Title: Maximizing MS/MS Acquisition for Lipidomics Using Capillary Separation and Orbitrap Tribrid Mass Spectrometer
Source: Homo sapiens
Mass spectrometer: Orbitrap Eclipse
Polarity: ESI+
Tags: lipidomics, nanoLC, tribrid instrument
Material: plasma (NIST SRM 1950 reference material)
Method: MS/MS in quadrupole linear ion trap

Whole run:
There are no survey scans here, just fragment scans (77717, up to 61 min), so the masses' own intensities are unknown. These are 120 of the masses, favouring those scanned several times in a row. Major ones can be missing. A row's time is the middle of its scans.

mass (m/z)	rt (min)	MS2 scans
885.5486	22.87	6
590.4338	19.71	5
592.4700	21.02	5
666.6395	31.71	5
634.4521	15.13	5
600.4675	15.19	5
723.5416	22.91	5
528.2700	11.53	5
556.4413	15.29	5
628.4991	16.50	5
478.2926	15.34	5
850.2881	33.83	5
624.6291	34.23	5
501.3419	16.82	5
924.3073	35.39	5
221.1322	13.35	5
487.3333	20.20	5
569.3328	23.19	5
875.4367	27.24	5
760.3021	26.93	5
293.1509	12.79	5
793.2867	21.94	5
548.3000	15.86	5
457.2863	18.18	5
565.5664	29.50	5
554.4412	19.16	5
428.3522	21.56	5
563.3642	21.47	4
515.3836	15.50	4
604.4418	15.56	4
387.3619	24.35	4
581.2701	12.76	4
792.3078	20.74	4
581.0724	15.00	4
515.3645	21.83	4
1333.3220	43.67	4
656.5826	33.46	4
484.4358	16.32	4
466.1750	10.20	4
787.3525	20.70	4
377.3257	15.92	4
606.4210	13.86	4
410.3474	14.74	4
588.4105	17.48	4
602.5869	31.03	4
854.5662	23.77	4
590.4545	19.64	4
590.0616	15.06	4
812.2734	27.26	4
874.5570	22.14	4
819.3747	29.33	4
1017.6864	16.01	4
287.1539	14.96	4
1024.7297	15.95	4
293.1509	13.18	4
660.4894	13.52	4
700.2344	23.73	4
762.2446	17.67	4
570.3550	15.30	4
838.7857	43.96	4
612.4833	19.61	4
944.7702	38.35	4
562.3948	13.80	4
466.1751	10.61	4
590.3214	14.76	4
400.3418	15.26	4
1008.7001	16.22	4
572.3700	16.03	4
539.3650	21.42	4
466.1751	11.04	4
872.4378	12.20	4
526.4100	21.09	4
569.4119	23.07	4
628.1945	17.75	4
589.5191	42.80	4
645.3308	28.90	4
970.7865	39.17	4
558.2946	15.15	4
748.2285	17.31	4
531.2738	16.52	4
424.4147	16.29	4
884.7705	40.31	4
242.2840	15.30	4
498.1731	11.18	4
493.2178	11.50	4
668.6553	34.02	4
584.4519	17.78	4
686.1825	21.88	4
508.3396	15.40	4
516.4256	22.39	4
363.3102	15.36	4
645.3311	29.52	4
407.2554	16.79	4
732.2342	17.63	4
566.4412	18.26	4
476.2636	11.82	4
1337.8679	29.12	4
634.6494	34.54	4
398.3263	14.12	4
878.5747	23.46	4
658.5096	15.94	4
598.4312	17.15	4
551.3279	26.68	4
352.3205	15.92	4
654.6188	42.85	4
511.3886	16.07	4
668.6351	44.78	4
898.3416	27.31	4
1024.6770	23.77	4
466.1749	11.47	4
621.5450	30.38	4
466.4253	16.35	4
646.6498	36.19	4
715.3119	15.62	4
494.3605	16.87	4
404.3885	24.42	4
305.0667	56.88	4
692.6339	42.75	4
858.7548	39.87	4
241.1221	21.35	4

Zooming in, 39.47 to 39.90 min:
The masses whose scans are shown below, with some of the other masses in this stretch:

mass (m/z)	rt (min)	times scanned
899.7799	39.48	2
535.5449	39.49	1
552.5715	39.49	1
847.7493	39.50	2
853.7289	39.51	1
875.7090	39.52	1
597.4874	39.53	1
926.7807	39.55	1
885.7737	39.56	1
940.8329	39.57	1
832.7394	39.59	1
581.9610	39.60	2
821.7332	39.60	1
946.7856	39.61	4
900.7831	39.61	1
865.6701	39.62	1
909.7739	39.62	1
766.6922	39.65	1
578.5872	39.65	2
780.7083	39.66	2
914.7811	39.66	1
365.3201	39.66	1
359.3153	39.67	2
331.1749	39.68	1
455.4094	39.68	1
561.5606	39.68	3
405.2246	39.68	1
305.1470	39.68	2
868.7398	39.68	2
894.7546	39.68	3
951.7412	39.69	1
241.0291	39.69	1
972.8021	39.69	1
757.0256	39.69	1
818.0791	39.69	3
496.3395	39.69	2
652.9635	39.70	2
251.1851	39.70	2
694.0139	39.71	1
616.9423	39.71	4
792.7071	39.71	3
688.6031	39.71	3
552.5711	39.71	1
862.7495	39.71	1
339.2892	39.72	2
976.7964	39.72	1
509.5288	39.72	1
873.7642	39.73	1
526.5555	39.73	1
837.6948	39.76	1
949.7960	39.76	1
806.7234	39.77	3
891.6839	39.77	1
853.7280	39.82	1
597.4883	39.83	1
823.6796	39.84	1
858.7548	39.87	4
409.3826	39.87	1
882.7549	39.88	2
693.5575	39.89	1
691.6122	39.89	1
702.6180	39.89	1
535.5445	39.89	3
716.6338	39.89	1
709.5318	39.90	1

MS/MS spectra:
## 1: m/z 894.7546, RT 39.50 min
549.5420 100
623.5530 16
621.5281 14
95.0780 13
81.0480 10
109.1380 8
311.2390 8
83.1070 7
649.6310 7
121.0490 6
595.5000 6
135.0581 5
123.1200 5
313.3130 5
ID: Ion formula probably C57H100NO6+.

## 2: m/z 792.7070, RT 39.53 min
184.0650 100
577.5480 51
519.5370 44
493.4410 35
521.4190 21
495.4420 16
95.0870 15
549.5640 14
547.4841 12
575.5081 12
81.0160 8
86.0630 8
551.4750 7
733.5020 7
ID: Ion formula probably C49H94NO6+.

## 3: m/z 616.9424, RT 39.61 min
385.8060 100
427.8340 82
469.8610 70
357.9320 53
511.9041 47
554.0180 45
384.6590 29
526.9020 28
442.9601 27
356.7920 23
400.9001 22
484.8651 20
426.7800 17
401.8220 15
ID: Reads as inorganic or metal-containing ion.

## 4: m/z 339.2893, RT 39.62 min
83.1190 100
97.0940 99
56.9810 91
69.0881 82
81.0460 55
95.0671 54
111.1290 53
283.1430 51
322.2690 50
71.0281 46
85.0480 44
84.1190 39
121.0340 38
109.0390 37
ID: Not annotated.

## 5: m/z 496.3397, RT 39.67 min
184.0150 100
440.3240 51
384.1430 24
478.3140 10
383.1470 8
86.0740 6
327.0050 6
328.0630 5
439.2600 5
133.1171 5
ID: Ion formula probably C24H51NO7P+.
Fragment ions:
184.0150: C7H7NO3P+

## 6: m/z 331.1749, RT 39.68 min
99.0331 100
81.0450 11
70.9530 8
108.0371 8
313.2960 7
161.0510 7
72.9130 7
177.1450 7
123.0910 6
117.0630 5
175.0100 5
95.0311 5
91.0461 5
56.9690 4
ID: No annotation.

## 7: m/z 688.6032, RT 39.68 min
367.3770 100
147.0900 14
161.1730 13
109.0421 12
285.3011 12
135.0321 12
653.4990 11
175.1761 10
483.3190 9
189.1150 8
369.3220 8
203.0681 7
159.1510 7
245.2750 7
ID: Ion formula probably C47H78NO2+. A better scan would help confirm this. Some main peaks are unassigned, so the spectrum may be mixed.

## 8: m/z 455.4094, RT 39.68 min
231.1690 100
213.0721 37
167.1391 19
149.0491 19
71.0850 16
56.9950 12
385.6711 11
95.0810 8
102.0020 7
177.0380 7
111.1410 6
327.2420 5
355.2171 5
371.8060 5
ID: Ion formula probably C28H55O4+. Some main peaks are unassigned, so the spectrum may be mixed.

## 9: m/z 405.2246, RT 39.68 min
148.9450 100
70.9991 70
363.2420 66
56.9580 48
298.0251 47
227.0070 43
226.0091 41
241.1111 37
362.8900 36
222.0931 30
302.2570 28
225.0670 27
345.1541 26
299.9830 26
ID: Ion formula probably C21H34NaO6+. Another ion of the same compound would help confirm this. Some main peaks are unassigned, so the spectrum may be mixed.

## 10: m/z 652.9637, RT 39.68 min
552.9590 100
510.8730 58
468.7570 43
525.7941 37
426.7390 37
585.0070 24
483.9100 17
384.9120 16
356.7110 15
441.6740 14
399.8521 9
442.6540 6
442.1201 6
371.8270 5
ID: Reads as inorganic or metal-containing ion.

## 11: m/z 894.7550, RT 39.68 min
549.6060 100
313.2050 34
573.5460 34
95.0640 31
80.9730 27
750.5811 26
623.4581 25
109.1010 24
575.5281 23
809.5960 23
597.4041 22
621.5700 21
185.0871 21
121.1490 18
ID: Ion formula probably C57H100NO6+.

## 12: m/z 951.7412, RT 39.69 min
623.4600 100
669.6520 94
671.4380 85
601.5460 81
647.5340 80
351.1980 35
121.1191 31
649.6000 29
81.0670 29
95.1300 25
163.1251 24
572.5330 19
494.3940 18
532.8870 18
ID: The ion is C61H100NaO6+. Another ion of the same compound would help confirm this.

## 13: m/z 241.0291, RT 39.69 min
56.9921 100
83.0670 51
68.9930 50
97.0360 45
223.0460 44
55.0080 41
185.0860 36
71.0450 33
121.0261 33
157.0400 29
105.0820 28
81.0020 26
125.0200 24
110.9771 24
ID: Unknown.

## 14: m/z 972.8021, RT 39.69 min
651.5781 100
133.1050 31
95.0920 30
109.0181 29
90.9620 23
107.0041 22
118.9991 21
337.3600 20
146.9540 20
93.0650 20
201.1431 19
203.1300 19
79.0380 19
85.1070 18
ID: The ion is C63H106NO6+. Some main peaks are unassigned, so the spectrum may be mixed.

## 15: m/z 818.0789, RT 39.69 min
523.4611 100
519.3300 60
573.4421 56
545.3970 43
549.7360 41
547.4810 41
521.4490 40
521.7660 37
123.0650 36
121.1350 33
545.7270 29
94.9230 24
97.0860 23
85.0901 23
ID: No annotation.

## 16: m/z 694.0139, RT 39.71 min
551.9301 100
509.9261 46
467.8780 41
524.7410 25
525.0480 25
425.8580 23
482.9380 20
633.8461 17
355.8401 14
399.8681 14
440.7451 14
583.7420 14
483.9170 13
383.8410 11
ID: Reads as inorganic or metal-containing ion.

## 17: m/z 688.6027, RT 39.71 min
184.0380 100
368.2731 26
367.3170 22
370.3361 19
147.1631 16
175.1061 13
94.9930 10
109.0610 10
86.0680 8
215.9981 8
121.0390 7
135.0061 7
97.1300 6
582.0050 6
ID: Ion formula probably C45H79NNaO2+. Another ion of the same compound would help confirm this.

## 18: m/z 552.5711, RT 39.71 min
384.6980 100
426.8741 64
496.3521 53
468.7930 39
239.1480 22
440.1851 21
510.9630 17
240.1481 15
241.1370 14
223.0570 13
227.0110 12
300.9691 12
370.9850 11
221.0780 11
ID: Ion formula probably C36H74NO2+. Some main peaks are unassigned, so the spectrum may be mixed.

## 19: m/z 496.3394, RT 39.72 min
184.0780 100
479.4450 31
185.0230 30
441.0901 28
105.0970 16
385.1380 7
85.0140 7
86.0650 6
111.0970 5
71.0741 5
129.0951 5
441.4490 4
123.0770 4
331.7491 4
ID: Ion formula probably C24H51NO7P+. Some main peaks are unassigned, so the spectrum may be mixed.

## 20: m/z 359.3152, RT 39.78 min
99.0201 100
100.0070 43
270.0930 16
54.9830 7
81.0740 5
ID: Ion formula probably C21H43O4+. A better scan would help confirm this. Some main peaks are unassigned, so the spectrum may be mixed.

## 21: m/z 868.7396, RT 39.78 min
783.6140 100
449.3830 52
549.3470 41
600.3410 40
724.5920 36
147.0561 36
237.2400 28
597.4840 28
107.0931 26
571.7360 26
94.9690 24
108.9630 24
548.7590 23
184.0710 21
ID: Ion formula probably C55H98NO6+. Some main peaks are unassigned, so the spectrum may be mixed.

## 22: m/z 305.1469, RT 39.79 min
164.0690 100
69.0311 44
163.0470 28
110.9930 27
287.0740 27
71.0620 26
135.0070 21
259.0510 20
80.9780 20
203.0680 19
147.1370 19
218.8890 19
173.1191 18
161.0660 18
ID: Ion formula probably C14H22N2NaO4+. Another ion of the same compound would help confirm this.

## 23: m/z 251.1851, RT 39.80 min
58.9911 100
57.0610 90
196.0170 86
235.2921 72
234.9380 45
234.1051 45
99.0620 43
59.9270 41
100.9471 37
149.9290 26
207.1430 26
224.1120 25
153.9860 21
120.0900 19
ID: Not annotated.

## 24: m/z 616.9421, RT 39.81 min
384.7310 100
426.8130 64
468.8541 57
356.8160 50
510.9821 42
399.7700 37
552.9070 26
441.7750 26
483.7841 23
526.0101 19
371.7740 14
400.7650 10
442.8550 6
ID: Reads as inorganic or metal-containing ion.

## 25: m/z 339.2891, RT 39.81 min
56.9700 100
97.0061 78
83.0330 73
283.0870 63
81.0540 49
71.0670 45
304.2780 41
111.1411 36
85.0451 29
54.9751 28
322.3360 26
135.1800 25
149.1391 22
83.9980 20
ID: No confident match or formula.

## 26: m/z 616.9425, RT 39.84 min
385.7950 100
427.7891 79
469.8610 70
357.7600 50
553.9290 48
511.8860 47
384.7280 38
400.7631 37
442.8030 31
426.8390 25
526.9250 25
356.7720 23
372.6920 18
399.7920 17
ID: Reads as inorganic or metal-containing ion.

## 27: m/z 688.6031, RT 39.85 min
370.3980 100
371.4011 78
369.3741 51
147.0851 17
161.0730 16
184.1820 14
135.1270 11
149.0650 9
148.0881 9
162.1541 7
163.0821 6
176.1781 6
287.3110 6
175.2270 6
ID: The ion is C47H78NO2+. A better scan would help confirm this. Some main peaks are unassigned, so the spectrum may be mixed.

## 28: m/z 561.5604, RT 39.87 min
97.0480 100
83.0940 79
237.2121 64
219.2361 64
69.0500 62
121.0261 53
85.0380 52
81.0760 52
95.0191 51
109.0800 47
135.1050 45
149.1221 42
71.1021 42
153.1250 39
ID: Unassigned.

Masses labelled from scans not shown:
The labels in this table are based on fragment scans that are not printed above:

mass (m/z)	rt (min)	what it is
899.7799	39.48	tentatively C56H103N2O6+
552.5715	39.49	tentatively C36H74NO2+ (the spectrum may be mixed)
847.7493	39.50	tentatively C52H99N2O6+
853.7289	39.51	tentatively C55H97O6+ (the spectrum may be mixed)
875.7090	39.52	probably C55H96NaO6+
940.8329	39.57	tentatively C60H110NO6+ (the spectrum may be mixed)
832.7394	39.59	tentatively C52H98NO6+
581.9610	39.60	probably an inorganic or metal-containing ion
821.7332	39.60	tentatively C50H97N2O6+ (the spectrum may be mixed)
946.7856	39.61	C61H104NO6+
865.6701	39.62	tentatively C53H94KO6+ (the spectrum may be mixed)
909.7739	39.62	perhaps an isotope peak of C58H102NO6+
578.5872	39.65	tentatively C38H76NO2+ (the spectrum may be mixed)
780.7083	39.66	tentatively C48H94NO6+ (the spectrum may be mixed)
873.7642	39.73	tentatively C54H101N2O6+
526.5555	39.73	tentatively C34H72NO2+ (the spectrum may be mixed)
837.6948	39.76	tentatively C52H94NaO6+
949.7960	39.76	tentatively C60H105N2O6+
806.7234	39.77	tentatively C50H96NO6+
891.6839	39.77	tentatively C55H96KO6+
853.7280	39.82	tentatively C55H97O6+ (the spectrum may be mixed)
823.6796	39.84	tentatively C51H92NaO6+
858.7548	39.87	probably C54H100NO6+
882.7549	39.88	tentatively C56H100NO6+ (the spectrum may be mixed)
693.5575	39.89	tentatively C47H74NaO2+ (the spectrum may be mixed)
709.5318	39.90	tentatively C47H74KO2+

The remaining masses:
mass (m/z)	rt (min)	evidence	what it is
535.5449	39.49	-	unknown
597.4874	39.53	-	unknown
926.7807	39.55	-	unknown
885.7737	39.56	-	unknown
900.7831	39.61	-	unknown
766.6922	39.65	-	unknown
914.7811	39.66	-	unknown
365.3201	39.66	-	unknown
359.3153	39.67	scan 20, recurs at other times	tentatively C21H43O4+ (the spectrum may be mixed) (perhaps background, or a peak's tail)
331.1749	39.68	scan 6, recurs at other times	unknown (perhaps background, or a peak's tail)
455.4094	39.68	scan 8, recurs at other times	tentatively C28H55O4+ (the spectrum may be mixed) (perhaps background, or a peak's tail)
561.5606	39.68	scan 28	unknown
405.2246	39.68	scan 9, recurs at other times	tentatively C21H34NaO6+ (the spectrum may be mixed) (perhaps background, or a peak's tail)
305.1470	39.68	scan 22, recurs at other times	tentatively C14H22N2NaO4+ (perhaps background, or a peak's tail)
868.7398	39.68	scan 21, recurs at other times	tentatively C55H98NO6+ (the spectrum may be mixed) (perhaps background, or a peak's tail)
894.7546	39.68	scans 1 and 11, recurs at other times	tentatively C57H100NO6+ (perhaps background, or a peak's tail)
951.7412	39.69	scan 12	probably C61H100NaO6+
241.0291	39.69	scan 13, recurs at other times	unknown (perhaps background, or a peak's tail)
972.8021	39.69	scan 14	probably C63H106NO6+ (the spectrum may be mixed)
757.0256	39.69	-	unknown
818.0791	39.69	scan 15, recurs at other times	unknown (perhaps background, or a peak's tail)
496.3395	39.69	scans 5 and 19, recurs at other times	tentatively C24H51NO7P+ (perhaps background, or a peak's tail)
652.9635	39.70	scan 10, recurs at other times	probably an inorganic or metal-containing ion (perhaps background, or a peak's tail)
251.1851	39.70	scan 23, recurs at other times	unknown (perhaps background, or a peak's tail)
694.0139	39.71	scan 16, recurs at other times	probably an inorganic or metal-containing ion (perhaps background, or a peak's tail)
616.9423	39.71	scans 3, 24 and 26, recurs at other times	probably an inorganic or metal-containing ion (perhaps background, or a peak's tail)
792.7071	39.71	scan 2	tentatively C49H94NO6+
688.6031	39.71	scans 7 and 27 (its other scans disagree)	tentatively C47H78NO2+ (the spectrum may be mixed)
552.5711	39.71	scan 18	tentatively C36H74NO2+ (the spectrum may be mixed)
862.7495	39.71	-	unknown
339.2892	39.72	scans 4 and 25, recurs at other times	unknown (perhaps background, or a peak's tail)
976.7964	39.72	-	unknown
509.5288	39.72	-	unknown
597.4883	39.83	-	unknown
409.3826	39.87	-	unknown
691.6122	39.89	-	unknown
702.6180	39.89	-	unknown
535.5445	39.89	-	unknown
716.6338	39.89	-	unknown